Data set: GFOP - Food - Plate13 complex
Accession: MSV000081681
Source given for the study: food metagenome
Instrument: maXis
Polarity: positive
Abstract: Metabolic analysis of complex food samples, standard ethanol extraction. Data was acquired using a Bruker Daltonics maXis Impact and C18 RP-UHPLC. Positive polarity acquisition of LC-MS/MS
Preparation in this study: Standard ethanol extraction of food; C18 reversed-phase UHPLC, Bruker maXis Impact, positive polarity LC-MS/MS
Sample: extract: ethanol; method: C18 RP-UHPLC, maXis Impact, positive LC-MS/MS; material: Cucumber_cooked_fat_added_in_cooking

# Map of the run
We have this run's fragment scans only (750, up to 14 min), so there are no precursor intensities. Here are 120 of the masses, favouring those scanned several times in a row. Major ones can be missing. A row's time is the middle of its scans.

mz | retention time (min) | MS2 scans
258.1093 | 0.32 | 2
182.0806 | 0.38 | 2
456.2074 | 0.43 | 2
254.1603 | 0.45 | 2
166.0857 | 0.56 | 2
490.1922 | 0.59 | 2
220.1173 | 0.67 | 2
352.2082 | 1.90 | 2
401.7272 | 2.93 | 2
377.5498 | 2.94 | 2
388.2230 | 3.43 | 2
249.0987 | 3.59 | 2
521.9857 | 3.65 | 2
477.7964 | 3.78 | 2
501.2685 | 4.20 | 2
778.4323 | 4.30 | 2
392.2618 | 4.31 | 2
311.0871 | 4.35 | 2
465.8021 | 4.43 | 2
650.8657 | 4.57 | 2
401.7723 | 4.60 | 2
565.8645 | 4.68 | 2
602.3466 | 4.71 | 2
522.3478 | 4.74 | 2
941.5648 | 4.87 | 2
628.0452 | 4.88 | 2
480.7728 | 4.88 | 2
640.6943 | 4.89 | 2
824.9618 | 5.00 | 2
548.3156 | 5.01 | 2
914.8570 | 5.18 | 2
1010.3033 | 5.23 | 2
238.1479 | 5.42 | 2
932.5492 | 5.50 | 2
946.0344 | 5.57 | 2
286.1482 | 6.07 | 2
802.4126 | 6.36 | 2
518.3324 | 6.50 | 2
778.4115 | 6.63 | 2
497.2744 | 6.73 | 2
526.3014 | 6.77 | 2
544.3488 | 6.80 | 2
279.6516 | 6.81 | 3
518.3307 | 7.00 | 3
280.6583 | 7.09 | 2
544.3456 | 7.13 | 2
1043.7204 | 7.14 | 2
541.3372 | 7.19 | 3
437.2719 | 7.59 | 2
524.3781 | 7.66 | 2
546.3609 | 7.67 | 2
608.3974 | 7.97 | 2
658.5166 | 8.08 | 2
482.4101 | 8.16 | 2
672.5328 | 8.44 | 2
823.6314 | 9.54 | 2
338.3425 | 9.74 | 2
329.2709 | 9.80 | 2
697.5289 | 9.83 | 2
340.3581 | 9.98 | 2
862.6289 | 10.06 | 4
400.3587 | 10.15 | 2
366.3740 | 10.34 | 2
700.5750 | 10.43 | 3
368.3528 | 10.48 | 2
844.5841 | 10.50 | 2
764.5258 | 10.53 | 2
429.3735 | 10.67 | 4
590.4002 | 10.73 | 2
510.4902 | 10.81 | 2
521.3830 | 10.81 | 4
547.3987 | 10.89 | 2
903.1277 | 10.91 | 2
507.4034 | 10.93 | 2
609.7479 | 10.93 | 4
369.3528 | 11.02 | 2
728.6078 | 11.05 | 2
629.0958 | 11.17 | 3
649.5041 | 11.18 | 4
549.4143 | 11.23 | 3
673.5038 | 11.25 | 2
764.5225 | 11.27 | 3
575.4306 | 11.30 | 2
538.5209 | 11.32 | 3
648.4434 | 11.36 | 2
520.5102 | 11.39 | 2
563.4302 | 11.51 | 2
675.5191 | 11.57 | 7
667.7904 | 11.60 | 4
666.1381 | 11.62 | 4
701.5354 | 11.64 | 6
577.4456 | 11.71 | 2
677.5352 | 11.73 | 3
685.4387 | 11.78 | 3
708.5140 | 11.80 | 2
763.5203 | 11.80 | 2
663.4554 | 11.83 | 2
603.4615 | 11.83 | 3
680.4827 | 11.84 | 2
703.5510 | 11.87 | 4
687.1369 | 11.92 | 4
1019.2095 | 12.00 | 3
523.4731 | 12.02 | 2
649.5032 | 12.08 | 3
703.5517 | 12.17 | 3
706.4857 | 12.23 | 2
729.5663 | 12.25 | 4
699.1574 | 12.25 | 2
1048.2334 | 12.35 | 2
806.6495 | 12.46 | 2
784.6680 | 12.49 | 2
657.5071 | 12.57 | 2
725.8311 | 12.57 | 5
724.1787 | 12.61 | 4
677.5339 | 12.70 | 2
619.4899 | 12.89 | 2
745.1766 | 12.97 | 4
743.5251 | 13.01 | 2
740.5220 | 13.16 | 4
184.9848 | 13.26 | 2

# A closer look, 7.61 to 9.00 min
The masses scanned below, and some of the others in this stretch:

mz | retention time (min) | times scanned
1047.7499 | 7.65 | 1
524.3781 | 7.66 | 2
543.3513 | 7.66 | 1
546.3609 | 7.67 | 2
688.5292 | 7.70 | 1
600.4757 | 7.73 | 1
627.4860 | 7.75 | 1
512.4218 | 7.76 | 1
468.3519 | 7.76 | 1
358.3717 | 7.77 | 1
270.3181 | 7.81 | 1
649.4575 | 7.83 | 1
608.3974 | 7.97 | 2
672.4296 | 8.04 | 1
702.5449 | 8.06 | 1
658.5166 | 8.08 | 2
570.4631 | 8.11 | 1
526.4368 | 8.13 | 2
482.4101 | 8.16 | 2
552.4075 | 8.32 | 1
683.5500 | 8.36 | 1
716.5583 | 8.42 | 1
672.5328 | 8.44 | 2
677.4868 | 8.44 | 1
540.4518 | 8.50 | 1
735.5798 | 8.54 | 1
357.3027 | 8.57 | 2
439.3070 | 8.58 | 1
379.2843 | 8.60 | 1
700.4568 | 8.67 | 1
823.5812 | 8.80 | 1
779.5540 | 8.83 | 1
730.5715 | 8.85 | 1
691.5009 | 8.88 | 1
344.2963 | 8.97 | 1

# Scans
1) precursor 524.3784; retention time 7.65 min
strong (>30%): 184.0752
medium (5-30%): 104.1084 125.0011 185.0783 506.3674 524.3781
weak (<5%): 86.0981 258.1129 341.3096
Ion formula C26H55NO7P+; adduct and structure open. Class: Glycerophospholipids. A better scan would help confirm this.
Annotated peaks:
104.1084 = C5H14NO+
125.0011 = C2H6O4P+

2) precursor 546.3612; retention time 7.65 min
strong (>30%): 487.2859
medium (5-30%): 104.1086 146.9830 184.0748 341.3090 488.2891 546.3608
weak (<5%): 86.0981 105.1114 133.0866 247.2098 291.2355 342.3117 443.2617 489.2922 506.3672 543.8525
Tentatively the lipid LPC 18:0 (C26H54NO7P, [M+Na]+).

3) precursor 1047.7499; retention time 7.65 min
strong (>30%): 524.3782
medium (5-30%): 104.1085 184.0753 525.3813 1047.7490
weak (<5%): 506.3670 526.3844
Appears at about the same time as scan 2, and the two masses fit one molecule, C26H54NO7P, as [M+Na]+ there and [2M+H]+ here. So this ion is probably C52H109N2O14P2+.

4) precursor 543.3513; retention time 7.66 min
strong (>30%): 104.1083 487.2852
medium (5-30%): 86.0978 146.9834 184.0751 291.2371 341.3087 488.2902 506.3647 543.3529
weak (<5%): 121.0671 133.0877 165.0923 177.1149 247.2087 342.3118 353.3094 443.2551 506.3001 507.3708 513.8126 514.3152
Mass differences fit C4H8 to 487.2852. By mass alone: 104.1083 C5H14NO+, 86.0978 C5H12N+. Often a marker: 104.1083 (choline); isomers are possible.

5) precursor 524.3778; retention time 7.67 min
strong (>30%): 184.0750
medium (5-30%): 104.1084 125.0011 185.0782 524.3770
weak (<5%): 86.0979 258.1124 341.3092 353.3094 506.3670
Appears at about the same time as scan 2, and the two masses fit one molecule, C26H54NO7P, as [M+Na]+ there and [M+H]+ here. The ion is then C26H55NO7P+.
Annotated peaks:
104.1084 = C5H14NO+
125.0011 = C2H6O4P+
524.3770 = C26H55NO7P+ (precursor)

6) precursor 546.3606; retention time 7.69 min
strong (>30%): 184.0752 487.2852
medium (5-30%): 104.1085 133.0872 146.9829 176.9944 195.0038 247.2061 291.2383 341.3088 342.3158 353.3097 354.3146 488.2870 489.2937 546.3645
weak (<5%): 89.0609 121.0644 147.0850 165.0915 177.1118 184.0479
Tentatively the lipid LPC 18:0 (C26H54NO7P, [M+Na]+).
Annotated peaks:
104.1085 = C5H14NO+
121.0644 = C8H9O+
165.0915 = C10H13O2+
487.2852 = C23H45NaO7P+ loss of C3H9N
489.2937 = C23H47NaO7P+ loss of C3H7N

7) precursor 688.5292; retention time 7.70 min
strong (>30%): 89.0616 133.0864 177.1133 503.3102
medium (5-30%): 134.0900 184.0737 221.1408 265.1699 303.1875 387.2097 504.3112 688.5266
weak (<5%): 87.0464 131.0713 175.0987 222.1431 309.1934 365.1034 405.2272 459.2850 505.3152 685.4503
C34H74NO12+; most likely C34H70O12 as [M+NH4]+. No structure assigned. Class: Organooxygen compounds.
Annotated peaks:
89.0616 = C4H9O2+
131.0713 = C6H11O3+
133.0864 = C6H13O3+
177.1133 = C8H17O4+
459.2850 = C20H43O11+
503.3102 = C22H47O12+
688.5266 = C34H74NO12+ (precursor)

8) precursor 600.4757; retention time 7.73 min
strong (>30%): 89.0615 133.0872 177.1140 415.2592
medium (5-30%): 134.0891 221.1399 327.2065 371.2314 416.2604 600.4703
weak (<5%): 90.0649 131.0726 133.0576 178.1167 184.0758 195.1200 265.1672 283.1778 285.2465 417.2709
Ion formula C30H66NO10+; adduct and structure open. Class: Organooxygen compounds.
Annotated peaks:
89.0615 = C4H9O2+
133.0872 = C6H13O3+
184.0758 = C12H10NO+
221.1399 = C10H21O5+
371.2314 = C16H35O9+
600.4703 = C30H66NO10+ (precursor)

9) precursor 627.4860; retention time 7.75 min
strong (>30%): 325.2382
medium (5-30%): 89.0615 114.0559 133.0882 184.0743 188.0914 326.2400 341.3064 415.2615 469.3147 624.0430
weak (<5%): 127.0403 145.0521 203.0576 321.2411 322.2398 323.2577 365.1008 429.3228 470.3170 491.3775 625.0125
By mass alone: 114.0559 C5H8NO2+, 89.0615 C4H9O2+.

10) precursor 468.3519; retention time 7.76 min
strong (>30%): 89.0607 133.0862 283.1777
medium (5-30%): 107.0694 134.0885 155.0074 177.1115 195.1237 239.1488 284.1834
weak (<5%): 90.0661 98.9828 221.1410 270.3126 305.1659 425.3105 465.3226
Ion formula probably C23H51NO6P+. A better scan would help confirm this.
Annotated peaks:
98.9828 = H4O4P+
107.0694 = C4H11O3+

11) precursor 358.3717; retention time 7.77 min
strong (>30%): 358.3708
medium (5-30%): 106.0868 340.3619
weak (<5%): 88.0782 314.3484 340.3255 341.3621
Mass differences fit H2O to 340.3619. By mass alone: 106.0868 C4H12NO2+.

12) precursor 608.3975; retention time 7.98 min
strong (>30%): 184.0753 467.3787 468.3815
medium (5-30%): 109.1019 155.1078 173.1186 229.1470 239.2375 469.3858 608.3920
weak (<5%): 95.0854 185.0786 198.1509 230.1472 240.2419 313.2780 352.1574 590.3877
Ion formula C30H59NO9P+; adduct and structure open. Class: Glycerophospholipids.
Annotated peaks:
109.1019 = C8H13+
155.1078 = C9H15O2+
173.1186 = C9H17O3+
239.2375 = C16H31O+
467.3787 = C28H51O5+
608.3920 = C30H59NO9P+ (precursor)

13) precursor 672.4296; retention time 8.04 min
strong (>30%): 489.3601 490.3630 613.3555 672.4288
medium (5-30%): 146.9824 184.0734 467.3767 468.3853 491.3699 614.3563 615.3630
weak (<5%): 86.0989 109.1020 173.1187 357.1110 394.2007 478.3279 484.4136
Lipid PC 25:1;O (C33H64NO9P, [M+Na]+); chains and positions are not fixed.
Annotated peaks:
615.3630 = C30H57NaO9P+ loss of C3H7N
672.4288 = C33H64NNaO9P+ (precursor)

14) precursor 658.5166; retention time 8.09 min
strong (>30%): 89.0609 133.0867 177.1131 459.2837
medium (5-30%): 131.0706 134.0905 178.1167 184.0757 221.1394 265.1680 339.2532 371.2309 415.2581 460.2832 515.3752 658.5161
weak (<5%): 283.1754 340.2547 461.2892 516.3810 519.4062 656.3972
Ion formula probably C33H72NO11+.
Annotated peaks:
89.0609 = C4H9O2+
131.0706 = C6H11O3+
133.0867 = C6H13O3+
177.1131 = C8H17O4+
184.0757 = C12H10NO+
221.1394 = C10H21O5+
283.1754 = C12H27O7+
339.2532 = C20H35O4+
371.2309 = C16H35O9+
415.2581 = C18H39O10+
459.2837 = C20H43O11+
658.5161 = C33H72NO11+ (precursor)
Chance of each structure for C33H68O11 [M+NH4]+:
C13-Alcohol-10-ethoxylate, CCCCCCCCCCCCCOCCOCCOCCOCCOCCOCCOCCOCCOCCOCCO, p=0.18
CCCCCCCCCCCC(C)OCCOCCOCCOCCOCCOCCOCCOCCOCCOCCO, p=0.06
something else, p=0.76

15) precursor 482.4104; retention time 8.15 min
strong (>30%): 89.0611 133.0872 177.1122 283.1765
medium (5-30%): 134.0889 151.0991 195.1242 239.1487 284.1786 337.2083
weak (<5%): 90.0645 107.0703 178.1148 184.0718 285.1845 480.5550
C25H56NO7+; most likely C25H52O7 as [M+NH4]+. No structure assigned. Class: Organooxygen compounds.
Annotated peaks:
195.1242 = C8H19O5+
239.1487 = C10H23O6+
283.1765 = C12H27O7+
Chance of each structure for C25H52O7 [M+NH4]+:
CCCCCCCCCCCCCOCCOCCOCCOCCOCCOCCO, p=0.50
something else, p=0.50

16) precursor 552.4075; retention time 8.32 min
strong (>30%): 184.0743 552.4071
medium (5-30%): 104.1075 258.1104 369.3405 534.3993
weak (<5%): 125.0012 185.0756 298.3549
C28H59NO7P+; most likely C28H58NO7P as [M+H]+. No structure assigned. Class: Glycerophospholipids.
Annotated peaks:
104.1075 = C5H14NO+
552.4071 = C28H59NO7P+ (precursor)

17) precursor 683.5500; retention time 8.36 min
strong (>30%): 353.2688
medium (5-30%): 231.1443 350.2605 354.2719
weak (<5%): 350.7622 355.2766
Ion formula C38H76NaO8+; adduct and structure open.

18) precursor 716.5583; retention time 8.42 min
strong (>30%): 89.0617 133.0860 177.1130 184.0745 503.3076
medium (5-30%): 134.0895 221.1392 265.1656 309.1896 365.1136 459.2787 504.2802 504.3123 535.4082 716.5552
ether phosphatidylcholine; PC O-32:2; C40H78NO7P; [M+H]+.
Annotated peaks:
503.3076 = C26H48O7P+
535.4082 = C29H60O6P+
716.5552 = C40H79NO7P+ (precursor)

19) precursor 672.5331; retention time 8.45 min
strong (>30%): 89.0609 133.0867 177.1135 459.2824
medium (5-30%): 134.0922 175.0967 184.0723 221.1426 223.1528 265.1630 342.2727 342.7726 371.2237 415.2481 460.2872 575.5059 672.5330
C34H74NO11+; most likely C34H70O11 as [M+NH4]+. No structure assigned. Class: Organooxygen compounds.
Annotated peaks:
89.0609 = C4H9O2+
133.0867 = C6H13O3+
175.0967 = C8H15O4+
177.1135 = C8H17O4+
223.1528 = C10H23O5+
265.1630 = C12H25O6+
371.2237 = C16H35O9+
459.2824 = C20H43O11+
672.5330 = C34H74NO11+ (precursor)
Chance of each structure for C34H70O11 [M+NH4]+:
CCCCCCCCCCCCCCOCCOCCOCCOCCOCCOCCOCCOCCOCCOCCO, p=0.49
something else, p=0.51

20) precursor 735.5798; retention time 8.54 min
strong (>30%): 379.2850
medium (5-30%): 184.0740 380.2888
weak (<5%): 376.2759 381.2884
Ion formula C42H80NaO8+; adduct and structure open. Class: Glycerolipids.

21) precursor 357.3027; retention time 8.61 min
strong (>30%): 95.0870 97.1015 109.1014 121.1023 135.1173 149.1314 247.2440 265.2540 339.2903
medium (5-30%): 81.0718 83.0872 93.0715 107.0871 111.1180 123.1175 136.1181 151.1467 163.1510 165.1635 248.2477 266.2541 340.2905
[M+H]+ of MG 18:1, C21H40O4; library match, given at the level the spectrum supports. Belongs to monoacylglycerol.
Annotated peaks:
81.0718 = C6H9+
83.0872 = C6H11+
93.0715 = C7H9+
95.0870 = C7H11+
97.1015 = C7H13+
107.0871 = C8H11+
109.1014 = C8H13+
111.1180 = C8H15+
121.1023 = C9H13+
123.1175 = C9H15+
135.1173 = C10H15+
149.1314 = C11H17+
151.1467 = C11H19+
165.1635 = C12H21+
247.2440 = C18H31+
265.2540 = C18H33O+ loss of C3H8O3
339.2903 = C21H39O3+ loss of H2O

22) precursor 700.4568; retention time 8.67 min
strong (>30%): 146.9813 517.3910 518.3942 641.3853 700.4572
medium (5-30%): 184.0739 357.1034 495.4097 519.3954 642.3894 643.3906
C35H68NNaO9P+; most likely C35H68NO9P as [M+Na]+. No structure assigned. Class: Glycerophospholipids.
Annotated peaks:
146.9813 = C2H5NaO4P+
641.3853 = C32H59NaO9P+ loss of C3H9N
700.4572 = C35H68NNaO9P+ (precursor)

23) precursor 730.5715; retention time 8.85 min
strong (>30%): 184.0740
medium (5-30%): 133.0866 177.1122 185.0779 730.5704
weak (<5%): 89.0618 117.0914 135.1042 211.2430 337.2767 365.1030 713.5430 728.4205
Ion formula probably C41H81NO7P+. A better scan would help confirm this.

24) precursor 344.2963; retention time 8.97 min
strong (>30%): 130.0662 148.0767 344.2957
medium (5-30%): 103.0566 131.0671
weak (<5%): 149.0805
Ion formula C23H38NO+; adduct and structure open.
Annotated peaks:
130.0662 = C9H8N+
148.0767 = C9H10NO+
344.2957 = C23H38NO+ (precursor)
Chance of each structure for C23H37NO [M+H]+:
CCCCCCCCCCCCCCNC(=O)C=Cc1ccccc1 (in silico), p=0.10
CCCCCCCCCCCCCC[N+]([O-])=CC=Cc1ccccc1 (in silico), p=0.08
something else, p=0.82

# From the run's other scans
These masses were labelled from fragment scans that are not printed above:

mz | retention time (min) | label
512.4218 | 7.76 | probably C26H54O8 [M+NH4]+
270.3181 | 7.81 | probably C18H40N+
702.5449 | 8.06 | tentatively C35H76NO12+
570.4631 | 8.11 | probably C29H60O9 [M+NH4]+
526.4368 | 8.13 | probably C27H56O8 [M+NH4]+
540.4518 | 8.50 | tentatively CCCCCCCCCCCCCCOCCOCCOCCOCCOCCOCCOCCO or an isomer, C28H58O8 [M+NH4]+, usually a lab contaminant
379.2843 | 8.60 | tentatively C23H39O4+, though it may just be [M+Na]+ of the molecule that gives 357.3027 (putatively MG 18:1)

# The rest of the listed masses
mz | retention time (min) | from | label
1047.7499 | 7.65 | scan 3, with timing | probably [2M+H]+ of the molecule that gives 546.3609 (tentatively LPC 18:0)
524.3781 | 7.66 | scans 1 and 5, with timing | probably [M+H]+ of the molecule that gives 546.3609 (tentatively LPC 18:0)
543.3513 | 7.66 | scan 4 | not assigned
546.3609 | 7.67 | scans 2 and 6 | tentatively LPC 18:0, C26H54NO7P [M+Na]+
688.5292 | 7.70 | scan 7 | probably C34H70O12 [M+NH4]+
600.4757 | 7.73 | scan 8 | C30H66NO10+
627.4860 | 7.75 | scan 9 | not assigned
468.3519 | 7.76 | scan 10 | tentatively C23H51NO6P+
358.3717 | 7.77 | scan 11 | not assigned
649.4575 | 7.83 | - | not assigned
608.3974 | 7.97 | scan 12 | C30H59NO9P+
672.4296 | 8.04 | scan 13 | PC 25:1;O, C33H64NO9P [M+Na]+
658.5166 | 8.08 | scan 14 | tentatively C33H72NO11+
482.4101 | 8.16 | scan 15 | probably C25H52O7 [M+NH4]+
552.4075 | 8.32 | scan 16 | probably C28H58NO7P [M+H]+
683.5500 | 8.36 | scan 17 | C38H76NaO8+
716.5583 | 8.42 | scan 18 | PC O-32:2, C40H78NO7P [M+H]+
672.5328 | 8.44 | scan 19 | probably C34H70O11 [M+NH4]+
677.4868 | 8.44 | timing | probably [M+Na]+ of the molecule that gives 672.5328 (C34H70O11)
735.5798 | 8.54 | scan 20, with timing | probably [2M+Na]+ of the molecule that gives 357.3027 (putatively MG 18:1)
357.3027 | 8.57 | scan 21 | putatively MG 18:1, C21H40O4 [M+H]+
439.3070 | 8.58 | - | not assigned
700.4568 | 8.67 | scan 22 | probably C35H68NO9P [M+Na]+
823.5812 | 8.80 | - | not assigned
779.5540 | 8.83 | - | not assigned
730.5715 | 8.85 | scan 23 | tentatively C41H81NO7P+
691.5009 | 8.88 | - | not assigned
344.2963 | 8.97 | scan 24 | C23H38NO+

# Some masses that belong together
- At 7.67 min, 3 masses probably come from one molecule, tentatively LPC 18:0 (C26H54NO7P): 546.3609 [M+Na]+, 524.3781 [M+H]+ and 1047.7499 [2M+H]+.
- At 8.44 min, 2 masses probably come from one molecule, C34H70O11: 672.5328 [M+NH4]+ and 677.4868 [M+Na]+.
- At 8.57 min, 2 masses probably come from one molecule, putatively MG 18:1 (C21H40O4): 357.3027 [M+H]+ and 735.5798 [2M+Na]+.